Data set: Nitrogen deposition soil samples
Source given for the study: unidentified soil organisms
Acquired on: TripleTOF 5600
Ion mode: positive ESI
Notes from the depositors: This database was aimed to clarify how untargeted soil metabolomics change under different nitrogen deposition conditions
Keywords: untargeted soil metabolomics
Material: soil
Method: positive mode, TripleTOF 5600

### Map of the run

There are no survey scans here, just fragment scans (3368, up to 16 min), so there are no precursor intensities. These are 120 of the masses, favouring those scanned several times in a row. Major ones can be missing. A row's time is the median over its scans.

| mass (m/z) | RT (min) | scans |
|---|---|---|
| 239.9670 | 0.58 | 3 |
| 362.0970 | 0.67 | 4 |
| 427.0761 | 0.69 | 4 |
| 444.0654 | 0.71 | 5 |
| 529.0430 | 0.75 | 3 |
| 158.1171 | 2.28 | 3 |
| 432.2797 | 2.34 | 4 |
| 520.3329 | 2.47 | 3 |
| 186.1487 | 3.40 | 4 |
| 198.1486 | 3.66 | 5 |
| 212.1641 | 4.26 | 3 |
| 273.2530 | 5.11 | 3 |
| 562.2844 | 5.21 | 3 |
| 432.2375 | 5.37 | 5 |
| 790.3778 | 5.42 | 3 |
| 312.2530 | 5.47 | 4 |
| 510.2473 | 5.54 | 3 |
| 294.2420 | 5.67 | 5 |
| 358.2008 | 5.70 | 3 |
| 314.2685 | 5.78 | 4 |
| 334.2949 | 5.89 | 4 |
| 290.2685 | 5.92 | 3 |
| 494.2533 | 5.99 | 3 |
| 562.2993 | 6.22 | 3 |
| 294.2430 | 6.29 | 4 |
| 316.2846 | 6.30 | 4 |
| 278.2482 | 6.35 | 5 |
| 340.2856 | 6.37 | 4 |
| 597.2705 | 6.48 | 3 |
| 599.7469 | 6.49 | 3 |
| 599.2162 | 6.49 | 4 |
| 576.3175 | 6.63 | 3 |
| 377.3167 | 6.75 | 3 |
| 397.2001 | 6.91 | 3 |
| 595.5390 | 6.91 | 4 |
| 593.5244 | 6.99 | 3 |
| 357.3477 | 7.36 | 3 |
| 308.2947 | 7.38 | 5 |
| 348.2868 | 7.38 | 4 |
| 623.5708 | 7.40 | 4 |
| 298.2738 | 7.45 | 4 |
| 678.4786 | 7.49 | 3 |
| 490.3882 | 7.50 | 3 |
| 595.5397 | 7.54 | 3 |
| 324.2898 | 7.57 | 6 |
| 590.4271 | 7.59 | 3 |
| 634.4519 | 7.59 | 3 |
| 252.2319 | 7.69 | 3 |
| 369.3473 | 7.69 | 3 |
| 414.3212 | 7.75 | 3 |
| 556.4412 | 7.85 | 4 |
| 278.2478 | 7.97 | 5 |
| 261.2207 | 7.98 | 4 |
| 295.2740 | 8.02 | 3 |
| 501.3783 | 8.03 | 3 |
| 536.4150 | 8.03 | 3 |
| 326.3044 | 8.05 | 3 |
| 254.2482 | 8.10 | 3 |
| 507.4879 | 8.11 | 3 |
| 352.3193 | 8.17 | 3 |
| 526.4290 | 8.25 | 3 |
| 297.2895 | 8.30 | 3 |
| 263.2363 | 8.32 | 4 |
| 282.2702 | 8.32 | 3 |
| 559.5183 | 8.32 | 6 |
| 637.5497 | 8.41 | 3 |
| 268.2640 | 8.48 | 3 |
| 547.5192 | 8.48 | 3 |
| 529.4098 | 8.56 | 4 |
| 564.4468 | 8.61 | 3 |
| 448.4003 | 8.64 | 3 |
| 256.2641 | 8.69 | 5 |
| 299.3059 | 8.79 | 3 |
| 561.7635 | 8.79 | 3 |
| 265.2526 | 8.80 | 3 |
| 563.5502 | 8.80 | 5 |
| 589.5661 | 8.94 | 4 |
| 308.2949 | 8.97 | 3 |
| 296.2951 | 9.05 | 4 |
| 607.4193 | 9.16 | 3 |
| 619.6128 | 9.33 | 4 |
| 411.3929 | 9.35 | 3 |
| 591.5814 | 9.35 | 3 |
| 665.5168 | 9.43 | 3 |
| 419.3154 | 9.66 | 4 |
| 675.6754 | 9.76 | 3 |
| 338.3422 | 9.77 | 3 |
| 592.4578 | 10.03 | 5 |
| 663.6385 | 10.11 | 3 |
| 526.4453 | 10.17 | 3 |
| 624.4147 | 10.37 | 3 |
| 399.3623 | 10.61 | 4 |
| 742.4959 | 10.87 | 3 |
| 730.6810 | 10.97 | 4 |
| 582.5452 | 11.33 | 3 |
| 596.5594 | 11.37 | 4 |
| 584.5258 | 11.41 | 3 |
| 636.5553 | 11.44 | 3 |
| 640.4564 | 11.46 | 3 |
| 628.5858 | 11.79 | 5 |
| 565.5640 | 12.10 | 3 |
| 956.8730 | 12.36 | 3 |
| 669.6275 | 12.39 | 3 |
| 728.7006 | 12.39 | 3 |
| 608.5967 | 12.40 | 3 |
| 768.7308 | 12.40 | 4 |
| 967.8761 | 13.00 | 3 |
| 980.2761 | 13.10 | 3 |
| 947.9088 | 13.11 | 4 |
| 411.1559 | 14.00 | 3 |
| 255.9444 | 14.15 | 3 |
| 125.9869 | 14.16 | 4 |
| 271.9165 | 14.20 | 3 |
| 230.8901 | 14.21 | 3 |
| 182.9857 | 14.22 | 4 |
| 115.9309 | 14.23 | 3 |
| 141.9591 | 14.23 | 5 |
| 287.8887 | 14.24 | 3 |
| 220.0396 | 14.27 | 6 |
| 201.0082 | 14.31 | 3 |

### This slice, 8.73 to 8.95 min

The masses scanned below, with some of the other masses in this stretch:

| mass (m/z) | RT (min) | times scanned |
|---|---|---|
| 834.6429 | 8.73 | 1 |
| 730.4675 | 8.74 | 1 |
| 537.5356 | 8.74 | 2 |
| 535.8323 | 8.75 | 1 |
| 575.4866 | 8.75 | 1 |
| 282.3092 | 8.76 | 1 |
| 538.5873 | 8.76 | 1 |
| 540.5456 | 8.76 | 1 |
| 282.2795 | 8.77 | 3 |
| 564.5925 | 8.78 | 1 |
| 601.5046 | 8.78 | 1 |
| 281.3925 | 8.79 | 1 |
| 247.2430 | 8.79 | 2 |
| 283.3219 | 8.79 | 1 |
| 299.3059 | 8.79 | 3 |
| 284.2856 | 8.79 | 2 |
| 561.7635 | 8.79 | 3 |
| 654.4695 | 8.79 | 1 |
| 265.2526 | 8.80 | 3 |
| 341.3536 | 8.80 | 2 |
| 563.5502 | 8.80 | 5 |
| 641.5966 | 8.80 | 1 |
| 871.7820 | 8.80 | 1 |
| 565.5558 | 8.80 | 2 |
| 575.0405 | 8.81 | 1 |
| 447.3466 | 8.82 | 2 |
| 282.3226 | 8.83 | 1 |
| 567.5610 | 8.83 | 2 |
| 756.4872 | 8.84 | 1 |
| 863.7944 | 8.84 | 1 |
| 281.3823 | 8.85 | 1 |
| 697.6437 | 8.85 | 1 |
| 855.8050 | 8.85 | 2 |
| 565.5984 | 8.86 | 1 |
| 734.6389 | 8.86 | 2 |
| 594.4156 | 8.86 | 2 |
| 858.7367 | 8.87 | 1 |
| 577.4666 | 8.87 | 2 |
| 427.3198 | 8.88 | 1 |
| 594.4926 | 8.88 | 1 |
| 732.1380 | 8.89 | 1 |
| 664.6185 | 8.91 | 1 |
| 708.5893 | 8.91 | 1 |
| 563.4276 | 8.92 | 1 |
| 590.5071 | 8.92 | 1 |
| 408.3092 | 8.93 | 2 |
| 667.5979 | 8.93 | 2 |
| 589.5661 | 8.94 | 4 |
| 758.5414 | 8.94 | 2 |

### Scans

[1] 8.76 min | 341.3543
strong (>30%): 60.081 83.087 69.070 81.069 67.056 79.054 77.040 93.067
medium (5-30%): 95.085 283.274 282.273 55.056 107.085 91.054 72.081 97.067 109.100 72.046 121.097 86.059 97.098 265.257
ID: C21H45N2O+; most likely C21H45N2O as [M]+. No structure assigned. This scan alone may not settle the call. Estimated probability 0.78.
Fragment ions:
283.274: C17H35N2O+
109.100: C8H13+
107.085: C8H11+
95.085: C7H11+
91.054: C7H7+
86.059: C4H8NO+
83.087: C6H11+
81.069: C6H9+
79.054: C6H7+
77.040: C6H5+
72.081: C4H10N+
69.070: C5H9+
60.081: C3H10N+

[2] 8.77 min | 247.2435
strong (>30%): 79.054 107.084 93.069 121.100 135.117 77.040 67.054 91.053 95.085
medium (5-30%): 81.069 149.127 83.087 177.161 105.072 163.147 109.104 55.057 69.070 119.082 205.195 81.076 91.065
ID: Low-mass fragments fit 135.117 C10H15+, 83.087 C6H11+, 69.070 C5H9+.

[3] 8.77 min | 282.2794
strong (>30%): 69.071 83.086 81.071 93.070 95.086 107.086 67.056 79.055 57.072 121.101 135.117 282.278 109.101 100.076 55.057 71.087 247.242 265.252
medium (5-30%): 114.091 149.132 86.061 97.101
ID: Ion formula C18H36NO+; adduct and structure open. Estimated probability 0.97.
Fragment ions:
282.278: C18H36NO+ (precursor)
265.252: C18H33O+
247.242: C18H31+
149.132: C11H17+
135.117: C10H15+
121.101: C9H13+
114.091: C6H12NO+
109.101: C8H13+
107.086: C8H11+
100.076: C5H10NO+
97.101: C7H13+
95.086: C7H11+
93.070: C7H9+
86.061: C4H8NO+
83.086: C6H11+
81.071: C6H9+
79.055: C6H7+
71.087: C5H11+

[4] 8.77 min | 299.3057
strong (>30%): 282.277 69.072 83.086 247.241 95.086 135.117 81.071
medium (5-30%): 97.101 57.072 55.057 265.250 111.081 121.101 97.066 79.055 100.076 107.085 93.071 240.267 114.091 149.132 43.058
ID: C18H39N2O+; most likely C18H38N2O as [M+H]+. No structure assigned. Estimated probability 0.91. Likely class: Fatty Acyls.
Fragment ions:
282.277: C18H36NO+
149.132: C11H17+
135.117: C10H15+
121.101: C9H13+
114.091: C6H12NO+
111.081: C7H11O+
107.085: C8H11+
100.076: C5H10NO+
97.101: C7H13+
97.066: C6H9O+
95.086: C7H11+
93.071: C7H9+
83.086: C6H11+
81.071: C6H9+
79.055: C6H7+

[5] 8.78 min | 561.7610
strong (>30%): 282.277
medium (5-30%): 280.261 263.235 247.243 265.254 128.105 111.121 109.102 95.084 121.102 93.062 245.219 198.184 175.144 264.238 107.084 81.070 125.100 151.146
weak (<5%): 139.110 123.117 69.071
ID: Low-mass fragments fit 121.102 C9H13+, 109.102 C8H13+, 81.070 C6H9+.

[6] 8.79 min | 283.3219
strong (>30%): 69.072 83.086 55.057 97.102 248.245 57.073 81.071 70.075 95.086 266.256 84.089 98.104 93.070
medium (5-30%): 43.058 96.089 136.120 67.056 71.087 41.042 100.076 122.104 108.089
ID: Low-mass fragments fit 83.086 C6H11+, 81.071 C6H9+.

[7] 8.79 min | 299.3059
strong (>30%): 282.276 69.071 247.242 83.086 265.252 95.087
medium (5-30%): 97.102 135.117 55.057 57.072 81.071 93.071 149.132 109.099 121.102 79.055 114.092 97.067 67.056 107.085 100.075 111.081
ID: C18H39N2O+; most likely C18H38N2O as [M+H]+. No structure assigned.

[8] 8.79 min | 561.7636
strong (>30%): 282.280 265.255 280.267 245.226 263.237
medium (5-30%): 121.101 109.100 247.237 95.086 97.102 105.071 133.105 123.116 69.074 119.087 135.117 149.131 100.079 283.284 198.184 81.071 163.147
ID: Low-mass fragments fit 135.117 C10H15+, 119.087 C9H11+, 105.071 C8H9+, 97.102 C7H13+, 95.086 C7H11+, 81.071 C6H9+.

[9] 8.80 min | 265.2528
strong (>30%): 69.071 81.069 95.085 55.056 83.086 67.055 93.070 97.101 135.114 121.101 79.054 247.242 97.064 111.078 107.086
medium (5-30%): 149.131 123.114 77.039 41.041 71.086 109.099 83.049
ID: Mass differences fit H2O to 247.242. Formula candidates: C18H33O+, score 0.92. Assuming C18H33O+: fragment formulas: 247.242 C18H31+, 121.101 C9H13+, 107.086 C8H11+, 97.101 C7H13+, 97.064 C6H9O+, 95.085 C7H11+, 93.070 C7H9+, 83.086 C6H11+, 83.049 C5H7O+, 81.069 C6H9+, 79.054 C6H7+, 77.039 C6H5+, 71.086 C5H11+, 69.071 C5H9+, 67.055 C5H7+.

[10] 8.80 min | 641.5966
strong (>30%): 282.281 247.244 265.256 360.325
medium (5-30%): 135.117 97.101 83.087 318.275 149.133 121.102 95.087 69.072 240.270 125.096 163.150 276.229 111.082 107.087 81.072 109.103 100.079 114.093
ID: Low-mass fragments fit 149.133 C11H17+, 121.102 C9H13+, 114.093 C6H12NO+, 109.103 C8H13+, 97.101 C7H13+, 95.087 C7H11+.

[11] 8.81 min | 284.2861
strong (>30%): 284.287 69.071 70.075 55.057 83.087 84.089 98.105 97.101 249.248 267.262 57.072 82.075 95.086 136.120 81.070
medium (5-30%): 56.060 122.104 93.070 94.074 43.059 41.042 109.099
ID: Best ion formula, uncertain: C18H36NO+. The selected precursor is its M+2 isotope peak.

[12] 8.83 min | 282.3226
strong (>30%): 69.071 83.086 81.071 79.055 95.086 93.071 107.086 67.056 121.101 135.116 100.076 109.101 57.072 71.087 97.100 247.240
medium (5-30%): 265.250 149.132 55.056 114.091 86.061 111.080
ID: Low-mass fragments fit 81.071 C6H9+, 79.055 C6H7+, 71.087 C5H11+.

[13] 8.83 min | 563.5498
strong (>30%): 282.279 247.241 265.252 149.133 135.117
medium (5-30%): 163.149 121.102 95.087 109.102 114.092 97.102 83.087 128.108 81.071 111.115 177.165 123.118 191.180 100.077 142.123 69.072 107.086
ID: Ion formula C36H71N2O2+; adduct and structure open. Estimated probability 1.00. Likely class: Fatty Acyls.
Fragment ions:
282.279: C18H36NO+
265.252: C18H33O+
247.241: C18H31+
191.180: C14H23+
177.165: C13H21+
163.149: C12H19+
149.133: C11H17+
142.123: C8H16NO+
135.117: C10H15+
128.108: C7H14NO+
123.118: C9H15+
121.102: C9H13+
114.092: C6H12NO+
109.102: C8H13+
107.086: C8H11+
100.077: C5H10NO+
97.102: C7H13+
95.087: C7H11+
83.087: C6H11+

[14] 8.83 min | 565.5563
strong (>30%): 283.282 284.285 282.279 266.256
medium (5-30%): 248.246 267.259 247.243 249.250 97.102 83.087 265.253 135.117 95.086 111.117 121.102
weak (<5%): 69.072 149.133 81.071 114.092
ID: Best ion formula, uncertain: C36H71N2O2+. The selected precursor is its M+2 isotope peak.

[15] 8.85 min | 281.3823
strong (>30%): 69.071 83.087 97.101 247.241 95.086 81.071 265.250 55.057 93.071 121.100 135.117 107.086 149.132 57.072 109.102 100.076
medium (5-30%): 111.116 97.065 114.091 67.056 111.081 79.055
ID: Low-mass fragments fit 81.071 C6H9+, 79.055 C6H7+, 67.056 C5H7+.

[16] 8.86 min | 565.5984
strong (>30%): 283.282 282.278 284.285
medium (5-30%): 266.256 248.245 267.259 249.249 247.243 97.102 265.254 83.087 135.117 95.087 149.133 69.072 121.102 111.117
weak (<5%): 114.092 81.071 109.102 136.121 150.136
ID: Low-mass fragments fit 149.133 C11H17+, 135.117 C10H15+, 121.102 C9H13+, 111.117 C8H15+, 97.102 C7H13+, 95.087 C7H11+, 83.087 C6H11+.

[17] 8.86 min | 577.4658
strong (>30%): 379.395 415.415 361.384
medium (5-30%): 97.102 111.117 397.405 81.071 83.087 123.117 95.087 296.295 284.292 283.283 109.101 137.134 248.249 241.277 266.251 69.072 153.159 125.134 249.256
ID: Likely CC(O)CCCCCCCCCCCCCCCCCCCCCC(O)CCOC1OC(CO)C(O)C(O)C1O or a close isomer (C32H64O8, [M+H]+). Estimated probability 0.86. Likely class: Fatty Acyls.
Fragment ions:
415.415: C26H55O3+
397.405: C26H53O2+
379.395: C26H51O+
249.256: C18H33+
137.134: C10H17+
123.117: C9H15+
111.117: C8H15+
109.101: C8H13+
97.102: C7H13+
95.087: C7H11+
83.087: C6H11+
Possible structures for C32H64O8 [M+H]+ (probability):
CC(O)CCCCCCCCCCCCCCCCCCCCCC(O)CCOC1OC(CO)C(O)C(O)C1O (0.41)
other (0.59)

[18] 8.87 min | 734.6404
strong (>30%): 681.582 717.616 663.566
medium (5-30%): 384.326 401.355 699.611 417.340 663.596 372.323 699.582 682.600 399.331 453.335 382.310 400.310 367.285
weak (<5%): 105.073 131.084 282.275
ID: Best ion formula, uncertain: C44H84N3O5+. This ion alone may not settle the call. Estimated probability 0.79.
Fragment ions:
717.616: C44H81N2O5+
663.596: C42H79O5+
663.566: C40H75N2O5+
453.335: C25H45N2O5+
417.340: C27H45O3+
401.355: C26H45N2O+
384.326: C26H42NO+
372.323: C20H42N3O3+
367.285: C22H39O4+

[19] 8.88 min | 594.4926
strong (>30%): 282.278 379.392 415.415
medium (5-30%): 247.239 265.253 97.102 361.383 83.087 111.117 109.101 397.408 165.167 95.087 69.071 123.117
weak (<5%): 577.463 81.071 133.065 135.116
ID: Elutes with scan 17, and together they fit one molecule, C32H64O8, as [M+H]+ there and [M+NH4]+ here. That would make the ion C32H68NO8+.
Fragment ions:
415.415: C26H55O3+
397.408: C26H53O2+
282.278: C18H36NO+
265.253: C18H33O+
135.116: C10H15+
133.065: C9H9O+
123.117: C9H15+
111.117: C8H15+
109.101: C8H13+
97.102: C7H13+
81.071: C6H9+
69.071: C5H9+

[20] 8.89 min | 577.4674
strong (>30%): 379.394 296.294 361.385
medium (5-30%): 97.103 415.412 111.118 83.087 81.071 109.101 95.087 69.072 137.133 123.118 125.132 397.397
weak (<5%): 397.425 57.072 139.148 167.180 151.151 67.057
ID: Likely CC(O)CCCCCCCCCCCCCCCCCCCCCC(O)CCOC1OC(CO)C(O)C(O)C1O or a close isomer (C32H64O8, [M+H]+). Estimated probability 0.88. Likely class: Fatty Acyls.
Fragment ions:
415.412: C26H55O3+
379.394: C26H51O+
167.180: C12H23+
139.148: C10H19+
137.133: C10H17+
125.132: C9H17+
123.118: C9H15+
111.118: C8H15+
109.101: C8H13+
97.103: C7H13+
95.087: C7H11+
81.071: C6H9+
Possible structures for C32H64O8 [M+H]+ (probability):
CC(O)CCCCCCCCCCCCCCCCCCCCCC(O)CCOC1OC(CO)C(O)C(O)C1O (0.42)
other (0.58)

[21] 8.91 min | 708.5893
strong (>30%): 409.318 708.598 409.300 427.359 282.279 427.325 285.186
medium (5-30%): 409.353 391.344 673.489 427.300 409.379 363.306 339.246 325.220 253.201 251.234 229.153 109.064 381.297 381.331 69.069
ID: Low-mass fragments fit 69.069 C5H9+.

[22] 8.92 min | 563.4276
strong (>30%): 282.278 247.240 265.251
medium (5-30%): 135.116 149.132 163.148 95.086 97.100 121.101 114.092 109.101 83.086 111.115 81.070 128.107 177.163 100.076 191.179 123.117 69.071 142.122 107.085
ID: Best ion formula, uncertain: C32H60NaO6+. This ion alone may not settle the call. Estimated probability 0.53.
Fragment ions:
265.251: C16H34NaO+
191.179: C14H23+
177.163: C13H21+
163.148: C12H19+
149.132: C11H17+
135.116: C10H15+
123.117: C9H15+
121.101: C9H13+
109.101: C8H13+
107.085: C8H11+
97.100: C7H13+
95.086: C7H11+
83.086: C6H11+
81.070: C6H9+
69.071: C5H9+

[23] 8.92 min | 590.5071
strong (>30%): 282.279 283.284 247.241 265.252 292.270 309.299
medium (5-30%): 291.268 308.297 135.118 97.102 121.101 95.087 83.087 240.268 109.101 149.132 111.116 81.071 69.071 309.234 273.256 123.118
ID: Low-mass fragments fit 135.118 C10H15+, 123.118 C9H15+, 121.101 C9H13+, 111.116 C8H15+, 97.102 C7H13+, 95.087 C7H11+, 83.087 C6H11+, 81.071 C6H9+, 69.071 C5H9+.

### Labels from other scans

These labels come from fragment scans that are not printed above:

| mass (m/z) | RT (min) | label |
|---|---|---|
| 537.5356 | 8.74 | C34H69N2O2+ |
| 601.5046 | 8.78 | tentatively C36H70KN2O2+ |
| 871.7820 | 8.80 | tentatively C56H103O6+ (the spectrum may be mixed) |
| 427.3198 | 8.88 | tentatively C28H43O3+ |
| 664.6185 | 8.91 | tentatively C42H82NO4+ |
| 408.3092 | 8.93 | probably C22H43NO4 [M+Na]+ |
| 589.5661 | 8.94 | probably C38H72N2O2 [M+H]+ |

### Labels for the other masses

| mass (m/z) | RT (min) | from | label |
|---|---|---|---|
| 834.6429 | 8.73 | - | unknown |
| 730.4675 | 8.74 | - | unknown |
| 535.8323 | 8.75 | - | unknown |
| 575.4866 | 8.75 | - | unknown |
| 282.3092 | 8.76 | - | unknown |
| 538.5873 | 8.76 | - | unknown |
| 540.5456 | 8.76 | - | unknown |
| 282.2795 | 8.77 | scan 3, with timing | probably [M+H-NH3]+ of the molecule that gives 299.3059 (C18H38N2O) |
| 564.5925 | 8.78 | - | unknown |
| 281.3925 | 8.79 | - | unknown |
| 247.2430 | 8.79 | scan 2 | unknown |
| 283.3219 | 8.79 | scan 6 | unknown |
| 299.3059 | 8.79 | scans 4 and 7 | probably C18H38N2O [M+H]+ |
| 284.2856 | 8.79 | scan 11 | perhaps an isotope peak of C18H36NO+ |
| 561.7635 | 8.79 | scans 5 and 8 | unknown |
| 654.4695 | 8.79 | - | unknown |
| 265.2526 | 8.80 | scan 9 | unknown |
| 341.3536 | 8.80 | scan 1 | probably C21H45N2O [M]+ |
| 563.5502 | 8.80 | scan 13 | C36H71N2O2+ |
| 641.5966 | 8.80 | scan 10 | unknown |
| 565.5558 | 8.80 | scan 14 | perhaps an isotope peak of C36H71N2O2+ |
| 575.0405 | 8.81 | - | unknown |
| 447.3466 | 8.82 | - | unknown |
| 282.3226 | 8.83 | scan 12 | unknown |
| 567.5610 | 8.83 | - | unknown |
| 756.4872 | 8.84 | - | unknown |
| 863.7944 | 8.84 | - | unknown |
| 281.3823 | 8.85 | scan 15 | unknown |
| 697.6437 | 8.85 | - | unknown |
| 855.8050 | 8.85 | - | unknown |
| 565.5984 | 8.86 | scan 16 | unknown |
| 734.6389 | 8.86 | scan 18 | tentatively C44H84N3O5+ |
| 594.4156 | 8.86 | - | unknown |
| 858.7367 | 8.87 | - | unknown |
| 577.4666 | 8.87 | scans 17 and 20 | likely CC(O)CCCCCCCCCCCCCCCCCCCCCC(O)CCOC1OC(CO)C(O)C(O)C1O or an isomer, C32H64O8 [M+H]+ |
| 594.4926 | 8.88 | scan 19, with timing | probably [M+NH4]+ of the molecule that gives 577.4666 (C32H64O8) |
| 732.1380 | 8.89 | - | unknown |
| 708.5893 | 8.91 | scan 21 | unknown |
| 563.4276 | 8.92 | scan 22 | tentatively C32H60NaO6+ |
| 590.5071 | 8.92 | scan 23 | unknown |
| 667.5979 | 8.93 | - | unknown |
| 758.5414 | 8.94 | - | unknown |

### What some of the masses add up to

- At 8.79 min, 2 masses probably come from one molecule, C18H38N2O: 299.3059 [M+H]+ and 282.2795 [M+H-NH3]+.
- At 8.87 min, 2 masses probably come from one molecule, likely CC(O)CCCCCCCCCCCCCCCCCCCCCC(O)CCOC1OC(CO)C(O)C(O)C1O or an isomer (C32H64O8): 577.4666 [M+H]+ and 594.4926 [M+NH4]+.